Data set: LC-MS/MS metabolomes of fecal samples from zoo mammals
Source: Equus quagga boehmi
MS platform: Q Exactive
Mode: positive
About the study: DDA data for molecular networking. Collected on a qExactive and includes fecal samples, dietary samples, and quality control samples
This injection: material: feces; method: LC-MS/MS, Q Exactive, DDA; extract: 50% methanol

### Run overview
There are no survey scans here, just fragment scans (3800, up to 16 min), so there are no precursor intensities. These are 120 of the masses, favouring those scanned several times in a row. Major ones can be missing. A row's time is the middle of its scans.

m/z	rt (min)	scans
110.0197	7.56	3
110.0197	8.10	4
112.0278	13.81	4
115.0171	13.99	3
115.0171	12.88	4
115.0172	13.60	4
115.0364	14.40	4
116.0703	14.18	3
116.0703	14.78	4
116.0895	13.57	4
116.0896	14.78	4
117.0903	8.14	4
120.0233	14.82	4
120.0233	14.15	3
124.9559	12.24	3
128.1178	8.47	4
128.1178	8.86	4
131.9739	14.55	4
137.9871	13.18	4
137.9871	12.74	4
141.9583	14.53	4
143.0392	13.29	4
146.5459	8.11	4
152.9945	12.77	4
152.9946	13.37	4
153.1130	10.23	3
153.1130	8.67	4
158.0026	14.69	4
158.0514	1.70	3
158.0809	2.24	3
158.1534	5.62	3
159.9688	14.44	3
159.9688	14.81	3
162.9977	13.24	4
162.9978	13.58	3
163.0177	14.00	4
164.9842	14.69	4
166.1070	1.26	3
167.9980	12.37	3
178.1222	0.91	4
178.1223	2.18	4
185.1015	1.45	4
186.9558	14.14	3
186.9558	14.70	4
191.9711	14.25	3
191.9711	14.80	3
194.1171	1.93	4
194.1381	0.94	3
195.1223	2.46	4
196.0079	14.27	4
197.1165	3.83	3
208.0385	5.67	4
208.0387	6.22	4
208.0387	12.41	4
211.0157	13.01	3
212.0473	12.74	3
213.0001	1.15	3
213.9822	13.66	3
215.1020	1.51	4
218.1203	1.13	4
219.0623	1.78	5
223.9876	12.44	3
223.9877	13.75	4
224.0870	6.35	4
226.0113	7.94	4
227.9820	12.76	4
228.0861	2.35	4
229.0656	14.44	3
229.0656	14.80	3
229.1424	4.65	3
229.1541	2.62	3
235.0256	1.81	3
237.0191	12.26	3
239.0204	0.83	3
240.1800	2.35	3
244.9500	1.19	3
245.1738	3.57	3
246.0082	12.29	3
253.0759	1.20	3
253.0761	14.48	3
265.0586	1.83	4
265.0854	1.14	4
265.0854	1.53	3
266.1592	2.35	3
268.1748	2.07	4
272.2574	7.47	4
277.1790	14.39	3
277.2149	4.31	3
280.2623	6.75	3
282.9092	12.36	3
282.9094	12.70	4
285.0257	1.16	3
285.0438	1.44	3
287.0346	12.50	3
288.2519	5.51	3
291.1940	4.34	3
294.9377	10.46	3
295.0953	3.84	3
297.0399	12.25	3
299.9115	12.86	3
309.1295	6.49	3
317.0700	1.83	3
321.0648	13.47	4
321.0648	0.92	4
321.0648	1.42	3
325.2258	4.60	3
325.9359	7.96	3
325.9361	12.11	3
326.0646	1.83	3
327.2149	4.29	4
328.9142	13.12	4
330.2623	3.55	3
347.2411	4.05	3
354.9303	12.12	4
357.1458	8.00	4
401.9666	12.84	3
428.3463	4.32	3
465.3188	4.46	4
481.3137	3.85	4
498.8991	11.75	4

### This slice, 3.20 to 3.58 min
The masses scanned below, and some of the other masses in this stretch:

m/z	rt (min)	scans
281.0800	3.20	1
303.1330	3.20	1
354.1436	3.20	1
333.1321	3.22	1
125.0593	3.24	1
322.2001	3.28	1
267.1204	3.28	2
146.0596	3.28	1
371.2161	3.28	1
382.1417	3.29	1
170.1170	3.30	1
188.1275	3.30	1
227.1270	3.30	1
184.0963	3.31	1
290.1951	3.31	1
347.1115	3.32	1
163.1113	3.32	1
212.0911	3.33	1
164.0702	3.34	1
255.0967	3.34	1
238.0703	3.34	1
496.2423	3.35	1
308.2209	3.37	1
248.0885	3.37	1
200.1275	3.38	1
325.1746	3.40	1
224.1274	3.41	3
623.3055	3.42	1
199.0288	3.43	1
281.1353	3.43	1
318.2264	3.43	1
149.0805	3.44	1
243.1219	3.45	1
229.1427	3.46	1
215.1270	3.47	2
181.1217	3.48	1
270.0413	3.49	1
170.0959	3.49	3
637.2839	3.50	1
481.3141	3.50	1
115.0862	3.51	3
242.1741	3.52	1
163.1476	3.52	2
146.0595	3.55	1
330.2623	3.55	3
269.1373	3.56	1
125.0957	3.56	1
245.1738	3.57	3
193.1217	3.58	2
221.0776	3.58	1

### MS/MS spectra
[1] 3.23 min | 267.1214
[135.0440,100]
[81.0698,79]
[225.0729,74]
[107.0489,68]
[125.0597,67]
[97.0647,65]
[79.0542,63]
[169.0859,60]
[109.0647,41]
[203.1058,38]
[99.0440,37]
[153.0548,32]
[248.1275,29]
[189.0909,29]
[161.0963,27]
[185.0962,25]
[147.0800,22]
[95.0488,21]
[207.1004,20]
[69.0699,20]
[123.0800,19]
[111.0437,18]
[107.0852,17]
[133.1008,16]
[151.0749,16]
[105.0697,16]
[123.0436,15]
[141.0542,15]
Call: Neutral losses: C2H4O2 to 207.1004, CH2O2 + H2O to 203.1058, C6H10O5 to 105.0697. By mass alone: 153.0548 C8H9O3+, 141.0542 C7H9O3+, 133.1008 C10H13+, 125.0597 C7H9O2+, 123.0800 C8H11O+, 123.0436 C7H7O2+, 111.0437 C6H7O2+, 109.0647 C7H9O+, 107.0852 C8H11+, 107.0489 C7H7O+, 105.0697 C8H9+, 99.0440 C5H7O2+, 97.0647 C6H9O+, 95.0488 C6H7O+, 81.0698 C6H9+, 79.0542 C6H7+, 69.0699 C5H9+.

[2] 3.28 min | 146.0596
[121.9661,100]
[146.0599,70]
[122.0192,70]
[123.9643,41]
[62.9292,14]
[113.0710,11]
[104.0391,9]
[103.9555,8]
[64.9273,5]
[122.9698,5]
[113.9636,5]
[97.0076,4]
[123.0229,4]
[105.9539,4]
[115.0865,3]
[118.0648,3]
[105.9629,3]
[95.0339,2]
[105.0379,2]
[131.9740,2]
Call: Tentative composition C9H8NO+. Possibly formed in the source. Much of the strong signal is not assigned to this ion.

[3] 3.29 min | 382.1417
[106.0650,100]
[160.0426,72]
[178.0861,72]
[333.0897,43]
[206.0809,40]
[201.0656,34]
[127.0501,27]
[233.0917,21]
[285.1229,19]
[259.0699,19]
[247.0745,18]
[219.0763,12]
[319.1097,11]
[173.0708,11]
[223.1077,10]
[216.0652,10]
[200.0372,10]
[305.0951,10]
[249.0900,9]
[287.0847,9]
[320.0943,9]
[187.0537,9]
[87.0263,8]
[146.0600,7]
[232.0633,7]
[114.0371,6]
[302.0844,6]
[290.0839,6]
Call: Ion C17H24N3O5S+, likely [M+H]+ of C17H23N3O5S; structure open. Class: Carboxylic acids and derivatives.
Possible structures for C17H23N3O5S [M+H]+ (probability): COC(=O)C(NC(=O)C(N)c1ccccc1)C1NC(C(=O)O)C(C)(C)S1 (in silico) (0.14) | none of these (0.86)
Fragment ions: 87.0263 C4H7S+ | 106.0650 C7H8N+ | 114.0371 C5H8NS+ | 127.0501 C5H7N2O2+ | 146.0600 C9H8NO+ | 160.0426 C6H10NO2S+ | 173.0708 C10H9N2O+ | 178.0861 C10H12NO2+ | 200.0372 C8H10NO3S+ loss of C9H14N2O2 | 201.0656 C11H9N2O2+ loss of C6H15NO3S | 206.0809 C11H12NO3+ loss of C6H12N2O2S | 219.0763 C11H11N2O3+ loss of C6H13NO2S | 223.1077 C11H15N2O3+ loss of C6H9NO2S | 232.0633 C9H14NO4S+ loss of C8H10N2O | 233.0917 C12H13N2O3+ loss of C5H11NO2S | 247.0745 C9H15N2O4S+ loss of C8H9NO | 249.0900 C9H17N2O4S+ loss of C8H7NO | 285.1229 C16H17N2O3+ | 287.0847 C15H15N2O2S+ | 290.0839 C15H16NO3S+ loss of C2H8N2O2 | 302.0844 C16H16NO3S+ | 305.0951 C15H17N2O3S+ loss of C2H7NO2 | 320.0943 C16H18NO4S+ loss of CH6N2O | 333.0897 C16H17N2O4S+

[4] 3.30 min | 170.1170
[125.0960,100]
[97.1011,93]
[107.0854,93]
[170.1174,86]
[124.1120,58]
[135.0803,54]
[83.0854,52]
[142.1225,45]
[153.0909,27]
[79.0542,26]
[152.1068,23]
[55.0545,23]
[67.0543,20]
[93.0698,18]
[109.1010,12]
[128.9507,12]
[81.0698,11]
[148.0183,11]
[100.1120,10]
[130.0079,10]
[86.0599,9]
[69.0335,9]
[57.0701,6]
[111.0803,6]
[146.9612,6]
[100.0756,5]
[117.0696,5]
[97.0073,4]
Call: Ion formula C9H16NO2+; adduct and structure open.
Fragment ions: 55.0545 C4H7+ loss of C5H9NO2 | 57.0701 C4H9+ loss of C5H7NO2 | 67.0543 C5H7+ loss of C4H9NO2 | 69.0335 C4H5O+ loss of C5H11NO | 79.0542 C6H7+ loss of C3H9NO2 | 81.0698 C6H9+ loss of C3H7NO2 | 83.0854 C6H11+ loss of C3H5NO2 | 86.0599 C4H8NO+ loss of C5H8O | 93.0698 C7H9+ loss of C2H7NO2 | 97.1011 C7H13+ loss of C2H3NO2 | 100.0756 C5H10NO+ loss of C4H6O | 100.1120 C6H14N+ loss of C3H2O2 | 107.0854 C8H11+ loss of CH5NO2 | 109.1010 C8H13+ loss of CH3NO2 | 111.0803 C7H11O+ loss of C2H5NO | 117.0696 C9H9+ loss of 2 H2O + NH3 | 124.1120 C8H14N+ loss of CH2O2 | 125.0960 C8H13O+ loss of CH3NO | 135.0803 C9H11O+ loss of H2O + NH3 | 142.1225 C8H16NO+ loss of CO | 152.1068 C9H14NO+ loss of H2O | 153.0909 C9H13O2+ loss of NH3 | 170.1174 C9H16NO2+ (precursor)

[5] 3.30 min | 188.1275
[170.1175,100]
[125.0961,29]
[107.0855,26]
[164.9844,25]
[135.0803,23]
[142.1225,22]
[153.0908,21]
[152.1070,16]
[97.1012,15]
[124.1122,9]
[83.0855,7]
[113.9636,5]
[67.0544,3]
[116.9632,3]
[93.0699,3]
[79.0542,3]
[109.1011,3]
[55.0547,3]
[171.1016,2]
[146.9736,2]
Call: [M+H]+ of C9H17NO3; best candidate, uncertain: 9-amino-9-oxononanoic acid, NC(=O)CCCCCCCC(=O)O. Class: Fatty Acyls.
Possible structures for C9H17NO3 [M+H]+ (probability): 9-amino-9-oxononanoic acid, NC(=O)CCCCCCCC(=O)O (0.52) | 8-amino-7-oxononanoic acid, CC(N)C(=O)CCCCCC(=O)O (0.07) | 8-amino-2-methyl-8-oxooctanoic acid, CC(CCCCCC(N)=O)C(=O)O (0.05) | none of these (0.36)
Fragment ions: 83.0855 C6H11+ loss of C3H7NO3 | 97.1012 C7H13+ loss of C2H5NO3 | 107.0855 C8H11+ | 124.1122 C8H14N+ loss of CH2O2 + H2O | 125.0961 C8H13O+ loss of CH5NO2 | 135.0803 C9H11O+ loss of 2 H2O + NH3 | 142.1225 C8H16NO+ loss of CH2O2 | 152.1070 C9H14NO+ loss of 2 H2O | 153.0908 C9H13O2+ loss of H2O + NH3 | 170.1175 C9H16NO2+ loss of H2O

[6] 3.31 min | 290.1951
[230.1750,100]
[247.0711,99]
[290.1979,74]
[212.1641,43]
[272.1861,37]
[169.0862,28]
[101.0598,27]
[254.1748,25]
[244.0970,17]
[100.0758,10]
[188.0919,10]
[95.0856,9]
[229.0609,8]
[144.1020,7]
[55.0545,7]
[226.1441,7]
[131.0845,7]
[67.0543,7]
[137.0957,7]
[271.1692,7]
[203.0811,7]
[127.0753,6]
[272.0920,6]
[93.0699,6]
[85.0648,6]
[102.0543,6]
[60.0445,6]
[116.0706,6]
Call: Tentative composition C14H28NO5+. This ion alone may not settle the call.
Fragment ions: 55.0545 C4H7+ | 60.0445 C2H6NO+ | 67.0543 C5H7+ | 85.0648 C5H9O+ | 93.0699 C7H9+ | 95.0856 C7H11+ loss of C7H17NO5 | 100.0758 C5H10NO+ loss of C9H18O4 | 101.0598 C5H9O2+ loss of C9H19NO3 | 102.0543 C4H8NO2+ loss of C10H20O3 | 116.0706 C5H10NO2+ loss of C9H18O3 | 127.0753 C7H11O2+ loss of C7H17NO3 | 131.0845 C10H11+ | 137.0957 C9H13O+ | 144.1020 C7H14NO2+ loss of C7H14O3 | 188.0919 C8H14NO4+ loss of C6H14O | 212.1641 C12H22NO2+ loss of C2H6O3 | 226.1441 C12H20NO3+ | 230.1750 C12H24NO3+ loss of C2H4O2 | 254.1748 C14H24NO3+ loss of 2 H2O | 272.1861 C14H26NO4+ loss of H2O | 290.1979 C14H28NO5+ (precursor)

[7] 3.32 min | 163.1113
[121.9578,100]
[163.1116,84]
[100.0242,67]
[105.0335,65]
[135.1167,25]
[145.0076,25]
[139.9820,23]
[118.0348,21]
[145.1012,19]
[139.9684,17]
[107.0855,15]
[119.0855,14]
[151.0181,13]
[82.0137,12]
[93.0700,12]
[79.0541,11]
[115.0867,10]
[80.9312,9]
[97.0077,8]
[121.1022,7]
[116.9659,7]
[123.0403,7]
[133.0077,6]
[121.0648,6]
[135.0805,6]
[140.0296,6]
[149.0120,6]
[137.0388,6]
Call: Ion formula C11H15O+; adduct and structure open. Possibly formed in the source.

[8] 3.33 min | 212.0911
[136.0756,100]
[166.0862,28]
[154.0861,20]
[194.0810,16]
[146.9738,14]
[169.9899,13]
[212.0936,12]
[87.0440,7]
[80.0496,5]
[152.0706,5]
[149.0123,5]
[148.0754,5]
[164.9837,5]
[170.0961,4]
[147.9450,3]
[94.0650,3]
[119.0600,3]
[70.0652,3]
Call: [M+H]+ of C10H13NO4; best candidate, uncertain: 4-[2-(2-hydroxyacetyl)pyrrol-1-yl]butanoic acid, O=C(O)CCCn1cccc1C(=O)CO.
Possible structures for C10H13NO4 [M+H]+ (probability): 4-[2-(2-hydroxyacetyl)pyrrol-1-yl]butanoic acid, O=C(O)CCCn1cccc1C(=O)CO (0.50) | 4-[2-formyl-5-(hydroxymethyl)pyrrol-1-yl]butanoic acid, O=Cc1ccc(CO)n1CCCC(=O)O (0.05) | none of these (0.45)
Fragment ions: 80.0496 C5H6N+ loss of C5H8O4 | 87.0440 C4H7O2+ loss of C6H7NO2 | 136.0756 C8H10NO+ loss of C2H4O3 | 148.0754 C9H10NO+ loss of CH2O2 + H2O | 152.0706 C8H10NO2+ loss of C2H4O2 | 154.0861 C8H12NO2+ loss of C2H2O2 | 166.0862 C9H12NO2+ loss of CH2O2 | 194.0810 C10H12NO3+ loss of H2O | 212.0936 C10H14NO4+ (precursor)

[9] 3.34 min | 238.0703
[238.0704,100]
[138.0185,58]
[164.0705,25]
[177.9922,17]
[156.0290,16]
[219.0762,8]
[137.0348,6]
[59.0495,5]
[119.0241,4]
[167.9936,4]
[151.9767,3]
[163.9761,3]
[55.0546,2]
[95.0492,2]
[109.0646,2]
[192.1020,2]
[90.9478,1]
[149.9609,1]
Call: Ion C11H12NO5+, likely [M+H]+ of C11H11NO5; structure open. This scan alone may not settle the call.
Fragment ions: 55.0546 C4H7+ loss of C7H5NO5 | 59.0495 C3H7O+ loss of C8H5NO4 | 138.0185 C6H4NO3+ loss of C5H8O2 | 156.0290 C6H6NO4+ loss of C5H6O | 164.0705 C9H10NO2+ loss of C2H2O3 | 238.0704 C11H12NO5+ (precursor)

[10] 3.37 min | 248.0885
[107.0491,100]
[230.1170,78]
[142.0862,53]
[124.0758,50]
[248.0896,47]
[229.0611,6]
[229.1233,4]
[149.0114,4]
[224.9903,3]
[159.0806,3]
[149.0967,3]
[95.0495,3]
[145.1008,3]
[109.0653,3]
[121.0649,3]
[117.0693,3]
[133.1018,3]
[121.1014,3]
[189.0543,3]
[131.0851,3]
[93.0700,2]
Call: Tentative composition C11H15NNaO4+. This scan alone may not settle the call.
Possible structures for C11H15NO4 [M+Na]+ (probability): 3-hydroxy-2-[(4-methoxyphenyl)methylamino]propanoic acid, COc1ccc(CNC(CO)C(=O)O)cc1 (0.13) | COC(=O)C(C)(N)Cc1ccc(O)c(O)c1 (0.04) | none of these (0.83)
Fragment ions: 107.0491 C7H7O+ loss of C4H8NNaO3 | 124.0758 C7H10NO+ loss of C4H5NaO3 | 142.0862 C7H12NO2+ loss of C4H3NaO2 | 248.0896 C11H15NNaO4+ (precursor)

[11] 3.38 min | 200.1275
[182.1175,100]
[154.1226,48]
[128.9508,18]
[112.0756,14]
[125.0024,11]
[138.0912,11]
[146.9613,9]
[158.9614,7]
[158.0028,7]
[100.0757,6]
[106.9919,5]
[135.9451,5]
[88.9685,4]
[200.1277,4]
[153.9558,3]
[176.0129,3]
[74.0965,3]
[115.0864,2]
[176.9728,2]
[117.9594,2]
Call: Ion C10H18NO3+, likely [M+H]+ of C10H17NO3; structure open. This scan alone may not settle the call.
Possible structures for C10H17NO3 [M+H]+ (probability): 5-(2-oxopiperidin-1-yl)pentanoic acid, O=C(O)CCCCN1CCCCC1=O (0.39) | none of these (0.61)
Fragment ions: 100.0757 C5H10NO+ loss of C5H8O2 | 112.0756 C6H10NO+ loss of C4H8O2 | 138.0912 C8H12NO+ loss of C2H6O2 | 154.1226 C9H16NO+ loss of CH2O2 | 182.1175 C10H16NO2+ loss of H2O | 200.1277 C10H18NO3+ (precursor)

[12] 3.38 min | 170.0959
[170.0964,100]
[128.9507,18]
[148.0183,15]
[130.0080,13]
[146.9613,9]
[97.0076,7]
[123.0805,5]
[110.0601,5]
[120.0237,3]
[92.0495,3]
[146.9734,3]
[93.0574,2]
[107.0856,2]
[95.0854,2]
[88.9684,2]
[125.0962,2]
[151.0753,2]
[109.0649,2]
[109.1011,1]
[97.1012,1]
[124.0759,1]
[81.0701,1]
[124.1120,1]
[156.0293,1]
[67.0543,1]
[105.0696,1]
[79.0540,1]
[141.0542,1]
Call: Tentative composition C12H12N+. This scan alone may not settle the call.

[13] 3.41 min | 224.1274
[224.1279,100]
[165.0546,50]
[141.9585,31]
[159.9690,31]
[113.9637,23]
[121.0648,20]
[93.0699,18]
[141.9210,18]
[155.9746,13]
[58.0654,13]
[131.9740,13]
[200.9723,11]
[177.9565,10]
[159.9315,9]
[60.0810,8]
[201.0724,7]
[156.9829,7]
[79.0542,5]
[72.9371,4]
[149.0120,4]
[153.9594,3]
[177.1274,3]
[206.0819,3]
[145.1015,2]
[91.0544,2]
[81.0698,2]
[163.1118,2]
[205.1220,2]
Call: Ion formula C12H18NO3+; adduct and structure open. This scan alone may not settle the call.

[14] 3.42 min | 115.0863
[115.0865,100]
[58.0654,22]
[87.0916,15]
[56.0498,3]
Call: [M+H]+ of C5H10N2O; best candidate, uncertain: 1,3-Dimethyl-2-imidazolidinone, CN1CCN(C)C1=O.
Possible structures for C5H10N2O [M+H]+ (probability): 1,3-Dimethyl-2-imidazolidinone, CN1CCN(C)C1=O (0.68) | 1-methylpiperazin-2-one, CN1CCNCC1=O (0.07) | none of these (0.25)
Fragment ions: 56.0498 C3H6N+ loss of C2H5NO | 58.0654 C3H8N+ loss of C2H3NO | 87.0916 C4H11N2+ loss of CO | 115.0865 C5H11N2O+ (precursor)

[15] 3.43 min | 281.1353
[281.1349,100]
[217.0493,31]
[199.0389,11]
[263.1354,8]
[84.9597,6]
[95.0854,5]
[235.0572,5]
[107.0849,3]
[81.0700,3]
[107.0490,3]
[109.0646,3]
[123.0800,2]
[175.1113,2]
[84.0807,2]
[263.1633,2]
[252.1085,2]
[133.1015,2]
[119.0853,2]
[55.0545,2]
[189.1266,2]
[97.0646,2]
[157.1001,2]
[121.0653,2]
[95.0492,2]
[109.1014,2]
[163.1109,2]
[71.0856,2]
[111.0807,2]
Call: By mass alone: 119.0853 C9H11+, 111.0807 C7H11O+, 109.1014 C8H13+, 109.0646 C7H9O+, 107.0849 C8H11+, 97.0646 C6H9O+, 95.0854 C7H11+, 95.0492 C6H7O+, 84.0807 C5H10N+, 81.0700 C6H9+, 71.0856 C5H11+, 55.0545 C4H7+.

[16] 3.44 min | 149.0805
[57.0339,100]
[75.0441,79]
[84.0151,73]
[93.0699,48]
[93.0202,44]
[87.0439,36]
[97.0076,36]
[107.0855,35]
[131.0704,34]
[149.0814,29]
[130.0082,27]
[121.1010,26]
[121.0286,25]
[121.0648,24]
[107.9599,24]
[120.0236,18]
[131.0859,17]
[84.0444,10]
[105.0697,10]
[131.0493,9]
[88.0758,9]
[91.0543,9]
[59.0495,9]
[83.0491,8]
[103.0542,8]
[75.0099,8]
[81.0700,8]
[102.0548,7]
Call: Ion formula C6H13O4+; adduct and structure open.

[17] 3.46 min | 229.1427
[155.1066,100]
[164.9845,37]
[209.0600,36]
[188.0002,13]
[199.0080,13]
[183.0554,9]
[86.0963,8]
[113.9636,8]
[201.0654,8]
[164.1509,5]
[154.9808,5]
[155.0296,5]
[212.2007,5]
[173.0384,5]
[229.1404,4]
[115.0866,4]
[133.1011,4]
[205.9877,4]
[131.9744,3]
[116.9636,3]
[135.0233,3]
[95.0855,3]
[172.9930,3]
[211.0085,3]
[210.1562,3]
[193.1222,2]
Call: Tentative composition C12H21O4+. This ion alone may not settle the call.
Fragment ions: 133.1011 C10H13+ | 155.1066 C9H15O2+ loss of C3H6O2

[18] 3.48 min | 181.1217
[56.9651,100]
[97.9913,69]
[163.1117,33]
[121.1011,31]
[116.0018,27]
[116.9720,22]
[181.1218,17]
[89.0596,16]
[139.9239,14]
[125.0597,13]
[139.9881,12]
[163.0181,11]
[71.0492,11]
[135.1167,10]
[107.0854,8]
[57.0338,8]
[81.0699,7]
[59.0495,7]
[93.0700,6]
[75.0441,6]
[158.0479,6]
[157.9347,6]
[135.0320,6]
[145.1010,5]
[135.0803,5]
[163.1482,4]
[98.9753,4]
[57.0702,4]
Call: Ion formula C11H17O2+; adduct and structure open. Much of the strong signal is not assigned to this ion.

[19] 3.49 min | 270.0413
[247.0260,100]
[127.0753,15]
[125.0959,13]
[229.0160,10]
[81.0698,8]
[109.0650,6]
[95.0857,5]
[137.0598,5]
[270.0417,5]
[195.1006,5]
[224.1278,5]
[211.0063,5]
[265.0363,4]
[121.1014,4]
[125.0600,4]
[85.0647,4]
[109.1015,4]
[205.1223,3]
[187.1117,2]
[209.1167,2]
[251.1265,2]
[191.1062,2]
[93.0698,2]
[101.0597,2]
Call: By mass alone: 137.0598 C8H9O2+, 127.0753 C7H11O2+, 109.0650 C7H9O+, 95.0857 C7H11+, 81.0698 C6H9+.

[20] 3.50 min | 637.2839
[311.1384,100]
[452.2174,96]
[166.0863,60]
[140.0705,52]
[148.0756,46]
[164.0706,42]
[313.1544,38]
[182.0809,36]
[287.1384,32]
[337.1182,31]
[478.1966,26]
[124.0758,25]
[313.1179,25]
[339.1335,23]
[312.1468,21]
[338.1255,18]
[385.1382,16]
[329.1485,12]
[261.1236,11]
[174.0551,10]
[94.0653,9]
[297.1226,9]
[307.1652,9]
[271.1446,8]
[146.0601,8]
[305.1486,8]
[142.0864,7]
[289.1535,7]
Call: Tentative composition C33H41N4O9+. This scan alone may not settle the call.
Fragment ions: 94.0653 C6H8N+ | 124.0758 C7H10NO+ | 140.0705 C7H10NO2+ | 142.0864 C7H12NO2+ | 146.0601 C9H8NO+ | 148.0756 C9H10NO+ | 164.0706 C9H10NO2+ | 166.0863 C9H12NO2+ | 174.0551 C10H8NO2+ | 182.0809 C9H12NO3+ | 261.1236 C14H17N2O3+ | 271.1446 C16H19N2O2+ | 287.1384 C16H19N2O3+ | 289.1535 C16H21N2O3+ | 297.1226 C17H17N2O3+ | 305.1486 C16H21N2O4+ | 307.1652 C16H23N2O4+ | 311.1384 C18H19N2O3+ | 312.1468 C18H20N2O3+• | 313.1179 C17H17N2O4+ | 313.1544 C18H21N2O3+ | 329.1485 C18H21N2O4+ | 337.1182 C19H17N2O4+ | 338.1255 C19H18N2O4+• | 339.1335 C19H19N2O4+ | 385.1382 C20H21N2O6+ | 452.2174 C25H30N3O5+ loss of C8H11NO4 | 478.1966 C26H28N3O6+ loss of C7H13NO3

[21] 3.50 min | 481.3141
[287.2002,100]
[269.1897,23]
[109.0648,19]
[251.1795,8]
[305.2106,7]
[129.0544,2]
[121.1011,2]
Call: Ion C27H45O7+, likely [M+H]+ of C27H44O7; structure open. Class: Steroids and steroid derivatives.
Fragment ions: 109.0648 C7H9O+ | 251.1795 C19H23+ | 287.2002 C19H27O2+ loss of C8H18O5 | 305.2106 C19H29O3+ loss of C8H16O4

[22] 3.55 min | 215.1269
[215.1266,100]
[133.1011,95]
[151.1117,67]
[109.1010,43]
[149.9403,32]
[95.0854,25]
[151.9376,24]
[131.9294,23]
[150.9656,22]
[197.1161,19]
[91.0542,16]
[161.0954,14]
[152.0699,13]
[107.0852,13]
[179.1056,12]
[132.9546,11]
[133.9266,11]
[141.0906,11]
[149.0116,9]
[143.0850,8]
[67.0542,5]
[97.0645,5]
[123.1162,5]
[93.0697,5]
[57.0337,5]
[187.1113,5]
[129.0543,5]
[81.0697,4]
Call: Ion C11H19O4+, likely [M+H]+ of C11H18O4; structure open.
Fragment ions: 57.0337 C3H5O+ loss of C8H14O3 | 67.0542 C5H7+ loss of C6H12O4 | 81.0697 C6H9+ loss of C5H10O4 | 91.0542 C7H7+ | 93.0697 C7H9+ loss of C4H10O4 | 95.0854 C7H11+ loss of C4H8O4 | 97.0645 C6H9O+ loss of C5H10O3 | 107.0852 C8H11+ loss of C3H8O4 | 109.1010 C8H13+ loss of C3H6O4 | 123.1162 C9H15+ loss of C2H4O4 | 129.0543 C6H9O3+ loss of C5H10O | 133.1011 C10H13+ | 141.0906 C8H13O2+ loss of C3H6O2 | 143.0850 C11H11+ | 151.1117 C10H15O+ loss of CH2O2 + H2O | 161.0954 C11H13O+ loss of 3 H2O | 215.1266 C11H19O4+ (precursor)

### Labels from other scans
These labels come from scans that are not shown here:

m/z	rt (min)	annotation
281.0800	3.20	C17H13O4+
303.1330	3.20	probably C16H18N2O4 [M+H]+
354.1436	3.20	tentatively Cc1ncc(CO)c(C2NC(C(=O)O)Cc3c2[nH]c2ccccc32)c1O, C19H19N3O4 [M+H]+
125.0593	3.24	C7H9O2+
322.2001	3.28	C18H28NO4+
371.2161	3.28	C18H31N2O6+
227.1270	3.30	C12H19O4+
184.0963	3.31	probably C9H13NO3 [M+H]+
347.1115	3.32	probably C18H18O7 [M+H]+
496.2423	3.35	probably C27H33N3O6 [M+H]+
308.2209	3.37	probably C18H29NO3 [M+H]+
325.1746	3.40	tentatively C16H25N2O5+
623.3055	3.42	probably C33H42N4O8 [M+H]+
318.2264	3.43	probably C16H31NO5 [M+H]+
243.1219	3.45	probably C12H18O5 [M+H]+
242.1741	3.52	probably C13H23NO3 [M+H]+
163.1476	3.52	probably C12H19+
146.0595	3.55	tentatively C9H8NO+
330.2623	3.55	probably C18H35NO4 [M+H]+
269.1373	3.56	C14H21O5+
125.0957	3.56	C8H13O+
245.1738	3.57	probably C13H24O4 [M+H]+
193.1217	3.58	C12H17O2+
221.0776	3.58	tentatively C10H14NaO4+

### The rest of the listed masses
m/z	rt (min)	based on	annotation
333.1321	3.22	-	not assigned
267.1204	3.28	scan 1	not assigned
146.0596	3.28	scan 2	tentatively C9H8NO+ (the spectrum may be mixed)
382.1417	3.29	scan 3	probably C17H23N3O5S [M+H]+
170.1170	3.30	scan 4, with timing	probably [M+H-H2O]+ of the molecule that gives 188.1275 (tentatively 9-amino-9-oxononanoic acid)
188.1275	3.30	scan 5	tentatively 9-amino-9-oxononanoic acid, C9H17NO3 [M+H]+
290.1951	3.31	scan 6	tentatively C14H28NO5+
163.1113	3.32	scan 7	probably C11H15O+
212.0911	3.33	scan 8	tentatively 4-[2-(2-hydroxyacetyl)pyrrol-1-yl]butanoic acid, C10H13NO4 [M+H]+
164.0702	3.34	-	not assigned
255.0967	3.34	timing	probably [M+NH4]+ of the molecule that gives 238.0703 (C11H11NO5)
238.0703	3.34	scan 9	probably C11H11NO5 [M+H]+
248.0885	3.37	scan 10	tentatively C11H15NNaO4+
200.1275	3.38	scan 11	probably C10H17NO3 [M+H]+
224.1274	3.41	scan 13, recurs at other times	probably C12H18NO3+ (perhaps background, or a peak's tail)
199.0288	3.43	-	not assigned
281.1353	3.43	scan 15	not assigned
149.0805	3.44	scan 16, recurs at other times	probably C6H13O4+ (perhaps background, or a peak's tail)
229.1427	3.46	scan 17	tentatively C12H21O4+
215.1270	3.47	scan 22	probably C11H18O4 [M+H]+
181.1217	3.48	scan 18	probably C11H17O2+ (the spectrum may be mixed)
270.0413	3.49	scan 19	not assigned
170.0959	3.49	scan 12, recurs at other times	tentatively C12H12N+ (perhaps background, or a peak's tail)
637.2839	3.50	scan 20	tentatively C33H41N4O9+
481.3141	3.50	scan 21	probably C27H44O7 [M+H]+
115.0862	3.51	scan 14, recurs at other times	tentatively 1,3-Dimethyl-2-imidazolidinone, C5H10N2O [M+H]+ (perhaps background, or a peak's tail)

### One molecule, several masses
- At 3.30 min, 2 masses probably come from one molecule, tentatively 9-amino-9-oxononanoic acid (C9H17NO3): 188.1275 [M+H]+ and 170.1170 [M+H-H2O]+.
- At 3.34 min, 2 masses probably come from one molecule, C11H11NO5: 238.0703 [M+H]+ and 255.0967 [M+NH4]+.